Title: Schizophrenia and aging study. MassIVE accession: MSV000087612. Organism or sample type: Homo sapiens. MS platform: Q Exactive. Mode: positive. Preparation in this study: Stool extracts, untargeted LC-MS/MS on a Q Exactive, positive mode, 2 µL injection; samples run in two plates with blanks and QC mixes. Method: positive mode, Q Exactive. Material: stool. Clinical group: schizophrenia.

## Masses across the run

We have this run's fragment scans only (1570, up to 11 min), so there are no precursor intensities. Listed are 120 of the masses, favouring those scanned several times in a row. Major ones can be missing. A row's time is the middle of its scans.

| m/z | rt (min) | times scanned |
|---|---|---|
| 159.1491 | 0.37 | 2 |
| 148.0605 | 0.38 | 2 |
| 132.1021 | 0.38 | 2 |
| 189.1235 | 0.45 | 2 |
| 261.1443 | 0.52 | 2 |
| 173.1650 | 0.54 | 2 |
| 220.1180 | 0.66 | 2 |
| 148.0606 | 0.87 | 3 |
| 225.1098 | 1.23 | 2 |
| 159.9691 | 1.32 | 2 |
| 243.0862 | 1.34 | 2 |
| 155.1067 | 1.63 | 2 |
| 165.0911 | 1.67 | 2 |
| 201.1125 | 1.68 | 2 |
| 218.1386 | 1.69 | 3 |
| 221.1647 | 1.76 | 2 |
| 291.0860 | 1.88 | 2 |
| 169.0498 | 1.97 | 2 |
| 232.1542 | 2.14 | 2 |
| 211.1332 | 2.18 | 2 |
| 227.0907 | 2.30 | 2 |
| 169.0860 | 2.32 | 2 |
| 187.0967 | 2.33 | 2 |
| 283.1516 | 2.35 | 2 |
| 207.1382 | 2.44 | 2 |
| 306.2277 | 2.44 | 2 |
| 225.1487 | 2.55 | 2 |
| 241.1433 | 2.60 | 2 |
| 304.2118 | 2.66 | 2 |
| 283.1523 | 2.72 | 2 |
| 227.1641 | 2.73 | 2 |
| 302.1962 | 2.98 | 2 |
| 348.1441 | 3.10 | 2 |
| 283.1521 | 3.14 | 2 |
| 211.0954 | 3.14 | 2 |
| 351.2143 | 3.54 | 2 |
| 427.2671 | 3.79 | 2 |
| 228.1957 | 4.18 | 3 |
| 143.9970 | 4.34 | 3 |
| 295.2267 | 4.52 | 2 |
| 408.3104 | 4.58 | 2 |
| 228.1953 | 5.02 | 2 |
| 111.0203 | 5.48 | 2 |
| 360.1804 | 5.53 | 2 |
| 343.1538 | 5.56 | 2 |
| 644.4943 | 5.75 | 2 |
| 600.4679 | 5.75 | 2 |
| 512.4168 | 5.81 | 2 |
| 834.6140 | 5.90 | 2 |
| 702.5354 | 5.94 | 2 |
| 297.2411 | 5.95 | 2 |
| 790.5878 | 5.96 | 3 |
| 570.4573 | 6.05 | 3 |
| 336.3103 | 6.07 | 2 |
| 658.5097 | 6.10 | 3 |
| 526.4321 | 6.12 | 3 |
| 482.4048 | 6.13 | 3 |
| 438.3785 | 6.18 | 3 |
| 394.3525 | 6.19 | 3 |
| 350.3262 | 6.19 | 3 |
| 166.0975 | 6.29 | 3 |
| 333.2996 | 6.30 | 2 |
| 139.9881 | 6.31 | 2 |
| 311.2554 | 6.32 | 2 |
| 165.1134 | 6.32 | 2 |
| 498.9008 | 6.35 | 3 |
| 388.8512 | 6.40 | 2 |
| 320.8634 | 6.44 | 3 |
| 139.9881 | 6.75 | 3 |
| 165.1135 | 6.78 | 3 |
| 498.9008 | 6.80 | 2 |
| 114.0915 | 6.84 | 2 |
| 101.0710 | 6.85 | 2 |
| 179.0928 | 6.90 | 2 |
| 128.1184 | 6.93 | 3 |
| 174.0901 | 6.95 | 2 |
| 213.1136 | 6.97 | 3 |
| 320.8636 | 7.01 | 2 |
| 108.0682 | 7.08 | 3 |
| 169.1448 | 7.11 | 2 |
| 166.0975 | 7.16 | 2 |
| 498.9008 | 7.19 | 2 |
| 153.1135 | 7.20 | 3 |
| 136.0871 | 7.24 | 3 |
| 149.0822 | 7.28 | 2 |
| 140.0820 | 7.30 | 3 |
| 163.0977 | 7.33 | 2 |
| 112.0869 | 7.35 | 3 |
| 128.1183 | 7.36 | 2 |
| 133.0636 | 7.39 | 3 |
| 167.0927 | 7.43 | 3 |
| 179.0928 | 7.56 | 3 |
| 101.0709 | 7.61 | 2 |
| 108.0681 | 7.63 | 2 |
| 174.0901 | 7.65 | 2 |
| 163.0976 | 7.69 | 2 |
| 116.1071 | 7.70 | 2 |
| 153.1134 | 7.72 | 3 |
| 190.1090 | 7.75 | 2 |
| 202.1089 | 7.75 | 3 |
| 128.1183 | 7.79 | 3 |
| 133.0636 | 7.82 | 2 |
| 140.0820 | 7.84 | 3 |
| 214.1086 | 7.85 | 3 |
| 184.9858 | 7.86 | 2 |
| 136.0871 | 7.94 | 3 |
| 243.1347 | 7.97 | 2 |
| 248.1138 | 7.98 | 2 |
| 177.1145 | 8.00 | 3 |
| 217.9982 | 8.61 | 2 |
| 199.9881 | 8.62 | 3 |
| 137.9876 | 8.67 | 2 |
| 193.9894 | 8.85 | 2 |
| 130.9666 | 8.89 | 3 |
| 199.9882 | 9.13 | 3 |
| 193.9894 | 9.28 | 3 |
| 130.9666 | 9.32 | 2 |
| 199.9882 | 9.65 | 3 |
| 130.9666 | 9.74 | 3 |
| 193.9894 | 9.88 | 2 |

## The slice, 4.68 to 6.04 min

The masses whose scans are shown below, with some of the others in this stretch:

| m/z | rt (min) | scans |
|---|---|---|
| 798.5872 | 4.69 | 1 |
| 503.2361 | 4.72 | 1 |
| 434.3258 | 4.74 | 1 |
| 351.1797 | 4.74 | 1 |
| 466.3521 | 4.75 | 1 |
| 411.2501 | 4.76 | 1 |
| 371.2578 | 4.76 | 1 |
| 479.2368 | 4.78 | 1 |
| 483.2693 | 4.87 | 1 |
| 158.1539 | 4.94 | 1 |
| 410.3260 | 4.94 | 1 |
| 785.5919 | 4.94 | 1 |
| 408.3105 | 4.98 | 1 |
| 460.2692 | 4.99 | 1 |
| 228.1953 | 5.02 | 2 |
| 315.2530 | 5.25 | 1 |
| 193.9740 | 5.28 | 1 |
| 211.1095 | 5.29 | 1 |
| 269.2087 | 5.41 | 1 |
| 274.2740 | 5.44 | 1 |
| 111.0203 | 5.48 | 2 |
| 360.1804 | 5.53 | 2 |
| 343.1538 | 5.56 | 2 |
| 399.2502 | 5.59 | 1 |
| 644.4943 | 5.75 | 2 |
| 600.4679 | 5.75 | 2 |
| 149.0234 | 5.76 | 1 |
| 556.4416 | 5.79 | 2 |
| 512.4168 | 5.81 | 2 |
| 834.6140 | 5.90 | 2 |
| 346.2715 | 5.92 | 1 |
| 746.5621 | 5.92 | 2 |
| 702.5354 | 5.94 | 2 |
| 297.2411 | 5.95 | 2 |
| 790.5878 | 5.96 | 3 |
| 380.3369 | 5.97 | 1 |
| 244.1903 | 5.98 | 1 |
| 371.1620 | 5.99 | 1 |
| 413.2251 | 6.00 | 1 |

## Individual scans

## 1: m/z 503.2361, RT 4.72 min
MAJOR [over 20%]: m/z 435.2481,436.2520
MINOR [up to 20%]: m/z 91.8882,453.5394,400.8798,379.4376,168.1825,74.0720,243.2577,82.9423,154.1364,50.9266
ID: Fragments with one fitting formula: 74.0720 C2H8N3+. Formula candidates: C30H35N2O3S+ 0.12.

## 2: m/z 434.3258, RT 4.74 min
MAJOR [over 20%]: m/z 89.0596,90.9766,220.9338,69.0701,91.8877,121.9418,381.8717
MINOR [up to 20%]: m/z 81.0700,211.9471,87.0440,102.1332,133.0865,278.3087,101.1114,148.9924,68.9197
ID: Best ion formula, uncertain: C26H44NO4+. Much of the strong signal is not assigned to this ion.

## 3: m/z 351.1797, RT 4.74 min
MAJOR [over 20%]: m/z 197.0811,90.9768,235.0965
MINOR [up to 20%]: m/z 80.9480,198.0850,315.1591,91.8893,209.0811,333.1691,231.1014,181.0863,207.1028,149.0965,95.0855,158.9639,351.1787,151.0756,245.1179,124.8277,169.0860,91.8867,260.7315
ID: Best ion formula, uncertain: C19H27O6+. Estimated probability 0.79.
Fragment ions:
m/z 95.0855 C7H11+
m/z 149.0965 C10H13O+
m/z 151.0756 C9H11O2+
m/z 169.0860 C9H13O3+ (loss of C10H14O3)
m/z 181.0863 C10H13O3+ (loss of C9H14O3)
m/z 197.0811 C10H13O4+ (loss of C9H14O2)
m/z 209.0811 C11H13O4+ (loss of C8H14O2)
m/z 231.1014 C14H15O3+ (loss of C5H12O3)
m/z 235.0965 C13H15O4+ (loss of C6H12O2)
m/z 245.1179 C15H17O3+ (loss of C4H10O3)
m/z 315.1591 C19H23O4+ (loss of 2 H2O)
m/z 333.1691 C19H25O5+ (loss of H2O)
m/z 351.1787 precursor

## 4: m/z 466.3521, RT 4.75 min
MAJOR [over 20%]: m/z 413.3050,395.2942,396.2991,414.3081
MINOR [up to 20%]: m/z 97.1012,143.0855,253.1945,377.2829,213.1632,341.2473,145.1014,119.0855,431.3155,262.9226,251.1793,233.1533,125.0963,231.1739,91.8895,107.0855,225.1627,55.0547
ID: Ion C27H48NO5+, likely [M+NH4]+ of C27H44O5; structure open. Estimated probability 0.87. Class: Steroids and steroid derivatives.
Candidates for C27H44O5 [M+NH4]+, with the chance of each:
7beta,12alpha-Dihydroxy-3-oxo-5beta-cholestan-26-oic acid, CC(CCCC(C)C1CCC2C3C(O)CC4CC(=O)CCC4(C)C3CC(O)C12C)C(=O)O 7%
C=CCC1C(O)C2C(CC(O)C3(C)C(C(C)CCC(=O)O)CCC23)C2(C)CCC(O)CC12 3%
none of these 90%
Fragment ions:
m/z 55.0547 C4H7+
m/z 97.1012 C7H13+
m/z 107.0855 C8H11+
m/z 119.0855 C9H11+
m/z 125.0963 C8H13O+
m/z 143.0855 C11H11+
m/z 145.1014 C11H13+
m/z 213.1632 C16H21+
m/z 231.1739 C16H23O+
m/z 233.1533 C15H21O2+
m/z 251.1793 C19H23+
m/z 253.1945 C19H25+
m/z 377.2829 C27H37O+
m/z 395.2942 C27H39O2+
m/z 413.3050 C27H41O3+ (loss of 2 H2O + NH3)
m/z 431.3155 C27H43O4+ (loss of H2O + NH3)

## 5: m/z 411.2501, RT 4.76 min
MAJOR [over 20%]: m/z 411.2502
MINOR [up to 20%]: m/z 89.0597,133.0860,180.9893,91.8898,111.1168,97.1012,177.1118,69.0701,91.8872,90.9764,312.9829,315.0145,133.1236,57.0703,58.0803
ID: Ion C24H36NaO4+, likely [M+Na]+ of C24H36O4; structure open. Estimated probability 0.83. Class: Steroids and steroid derivatives. Another ion of the same compound would help confirm this.
Fragment ions:
m/z 57.0703 C4H9+
m/z 69.0701 C5H9+
m/z 97.1012 C7H13+
m/z 111.1168 C8H15+
m/z 411.2502 precursor

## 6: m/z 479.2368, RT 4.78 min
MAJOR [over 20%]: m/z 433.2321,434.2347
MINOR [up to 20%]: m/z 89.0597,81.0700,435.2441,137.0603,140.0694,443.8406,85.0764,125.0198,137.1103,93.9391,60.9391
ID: Neutral losses: CH2O2 to 433.2321. Fragments with one fitting formula: 137.0603 C8H9O2+, 89.0597 C4H9O2+, 85.0764 C4H9N2+, 81.0700 C6H9+.

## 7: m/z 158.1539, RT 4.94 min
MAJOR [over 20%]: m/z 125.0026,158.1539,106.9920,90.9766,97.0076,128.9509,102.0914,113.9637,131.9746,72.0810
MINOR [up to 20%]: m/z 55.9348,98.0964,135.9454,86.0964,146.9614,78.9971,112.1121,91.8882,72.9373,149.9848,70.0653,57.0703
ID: Best ion formula, uncertain: C9H20NO+. Much of the strong signal is not assigned to this ion.

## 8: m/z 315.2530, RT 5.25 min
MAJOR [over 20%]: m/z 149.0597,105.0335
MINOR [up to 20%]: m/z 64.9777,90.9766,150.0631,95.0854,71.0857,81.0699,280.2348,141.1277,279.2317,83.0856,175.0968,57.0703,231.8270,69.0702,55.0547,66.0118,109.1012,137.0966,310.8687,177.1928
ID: Ion C18H35O4+, likely [M+H]+ of C18H34O4; structure open.

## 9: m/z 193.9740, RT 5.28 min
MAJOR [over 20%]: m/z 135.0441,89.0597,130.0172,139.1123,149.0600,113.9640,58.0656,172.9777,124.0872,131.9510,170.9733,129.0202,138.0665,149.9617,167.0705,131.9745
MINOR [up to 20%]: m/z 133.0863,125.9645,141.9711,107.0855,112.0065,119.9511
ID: Unknown.

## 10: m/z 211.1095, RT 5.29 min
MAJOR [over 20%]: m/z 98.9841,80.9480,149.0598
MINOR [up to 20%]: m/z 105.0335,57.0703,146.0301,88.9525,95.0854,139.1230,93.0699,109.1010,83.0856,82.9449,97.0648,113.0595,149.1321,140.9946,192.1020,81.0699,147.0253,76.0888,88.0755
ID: Best ion formula, uncertain: C8H20O4P+. Estimated probability 0.71. Class: Organic phosphoric acids and derivatives.
Fragment ions:
m/z 57.0703 C4H9+ (loss of C4H11O4P)
m/z 81.0699 C6H9+
m/z 83.0856 C6H11+
m/z 93.0699 C7H9+
m/z 95.0854 C7H11+
m/z 97.0648 C6H9O+
m/z 98.9841 H4O4P+ (loss of C8H16)
m/z 109.1010 C8H13+

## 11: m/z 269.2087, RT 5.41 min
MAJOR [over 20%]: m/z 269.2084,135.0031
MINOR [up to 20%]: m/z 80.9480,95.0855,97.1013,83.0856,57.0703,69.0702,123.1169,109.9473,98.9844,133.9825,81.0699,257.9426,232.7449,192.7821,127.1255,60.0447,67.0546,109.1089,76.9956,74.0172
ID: Composition C14H30NaO3+; not identified further. Another ion of the same compound would help confirm this.

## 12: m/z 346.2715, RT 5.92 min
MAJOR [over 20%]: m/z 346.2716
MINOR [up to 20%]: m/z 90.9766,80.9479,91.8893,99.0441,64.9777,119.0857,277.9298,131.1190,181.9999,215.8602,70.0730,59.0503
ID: Fragments with one fitting formula: 119.0857 C9H11+, 99.0441 C5H7O2+.

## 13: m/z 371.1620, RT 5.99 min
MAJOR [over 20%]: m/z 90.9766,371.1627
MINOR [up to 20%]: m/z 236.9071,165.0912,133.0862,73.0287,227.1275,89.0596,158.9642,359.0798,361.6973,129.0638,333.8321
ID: Fragments with one fitting formula: 133.0862 C6H13O3+, 89.0596 C4H9O2+, 73.0287 C3H5O2+.

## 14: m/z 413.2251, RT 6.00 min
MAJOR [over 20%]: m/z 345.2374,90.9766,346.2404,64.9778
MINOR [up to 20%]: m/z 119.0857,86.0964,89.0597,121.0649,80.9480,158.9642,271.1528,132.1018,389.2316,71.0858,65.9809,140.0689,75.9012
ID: Fragments with one fitting formula: 132.1018 C6H14NO2+, 121.0649 C8H9O+, 119.0857 C9H11+, 89.0597 C4H9O2+, 86.0964 C5H12N+, 71.0858 C5H11+.

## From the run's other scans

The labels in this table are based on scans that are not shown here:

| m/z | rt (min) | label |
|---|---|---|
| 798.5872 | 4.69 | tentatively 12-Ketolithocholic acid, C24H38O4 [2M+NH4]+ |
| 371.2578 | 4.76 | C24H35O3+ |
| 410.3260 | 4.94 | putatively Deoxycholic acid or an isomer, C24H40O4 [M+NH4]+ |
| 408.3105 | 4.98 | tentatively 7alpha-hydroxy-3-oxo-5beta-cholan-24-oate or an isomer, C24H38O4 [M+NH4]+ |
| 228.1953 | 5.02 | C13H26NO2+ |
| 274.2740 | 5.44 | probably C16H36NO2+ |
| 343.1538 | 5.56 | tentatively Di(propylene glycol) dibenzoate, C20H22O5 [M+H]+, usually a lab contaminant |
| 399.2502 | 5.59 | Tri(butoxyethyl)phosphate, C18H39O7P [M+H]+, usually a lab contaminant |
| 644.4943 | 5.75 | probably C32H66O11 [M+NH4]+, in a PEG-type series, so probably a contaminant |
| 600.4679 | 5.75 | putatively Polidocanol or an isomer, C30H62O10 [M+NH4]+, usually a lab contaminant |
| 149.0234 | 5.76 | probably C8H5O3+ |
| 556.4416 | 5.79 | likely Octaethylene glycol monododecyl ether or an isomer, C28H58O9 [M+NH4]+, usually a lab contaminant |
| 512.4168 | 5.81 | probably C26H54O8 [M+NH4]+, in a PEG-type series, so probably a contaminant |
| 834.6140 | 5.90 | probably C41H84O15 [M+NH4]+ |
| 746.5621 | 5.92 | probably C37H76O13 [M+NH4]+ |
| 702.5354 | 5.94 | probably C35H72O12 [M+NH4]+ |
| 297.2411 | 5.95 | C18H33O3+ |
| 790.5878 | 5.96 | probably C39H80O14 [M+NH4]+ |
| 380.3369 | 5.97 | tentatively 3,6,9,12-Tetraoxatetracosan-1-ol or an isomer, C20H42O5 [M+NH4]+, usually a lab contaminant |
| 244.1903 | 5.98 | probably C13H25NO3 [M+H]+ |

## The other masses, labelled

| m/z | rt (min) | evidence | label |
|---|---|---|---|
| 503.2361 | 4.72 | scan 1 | not assigned |
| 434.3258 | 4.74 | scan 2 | tentatively C26H44NO4+ (the spectrum may be mixed) |
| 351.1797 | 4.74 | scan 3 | tentatively C19H27O6+ |
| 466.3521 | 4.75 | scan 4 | probably C27H44O5 [M+NH4]+ |
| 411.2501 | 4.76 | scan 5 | probably C24H36O4 [M+Na]+ |
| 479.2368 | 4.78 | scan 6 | not assigned |
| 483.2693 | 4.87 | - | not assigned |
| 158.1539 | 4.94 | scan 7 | tentatively C9H20NO+ (the spectrum may be mixed) |
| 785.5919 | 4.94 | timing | probably [2M+H]+ of the molecule that gives 410.3260 (putatively Deoxycholic acid or an isomer) |
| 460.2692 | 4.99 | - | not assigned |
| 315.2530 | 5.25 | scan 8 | probably C18H34O4 [M+H]+ |
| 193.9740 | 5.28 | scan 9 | not assigned |
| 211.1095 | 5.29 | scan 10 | tentatively C8H20O4P+ |
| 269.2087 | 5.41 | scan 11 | probably C14H30NaO3+ |
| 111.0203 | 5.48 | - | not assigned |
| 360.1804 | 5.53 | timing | probably [M+NH4]+ of the molecule that gives 343.1538 (tentatively Di(propylene glycol) dibenzoate), usually a lab contaminant |
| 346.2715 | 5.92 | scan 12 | not assigned |
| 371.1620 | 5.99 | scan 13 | not assigned |
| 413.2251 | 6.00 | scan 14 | not assigned |

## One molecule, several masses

- At 4.94 min, 2 masses probably come from one molecule, putatively Deoxycholic acid or an isomer (C24H40O4): 410.3260 [M+NH4]+ and 785.5919 [2M+H]+.
- At 5.56 min, 2 masses probably come from one molecule, tentatively Di(propylene glycol) dibenzoate (C20H22O5), usually a lab contaminant: 343.1538 [M+H]+ and 360.1804 [M+NH4]+.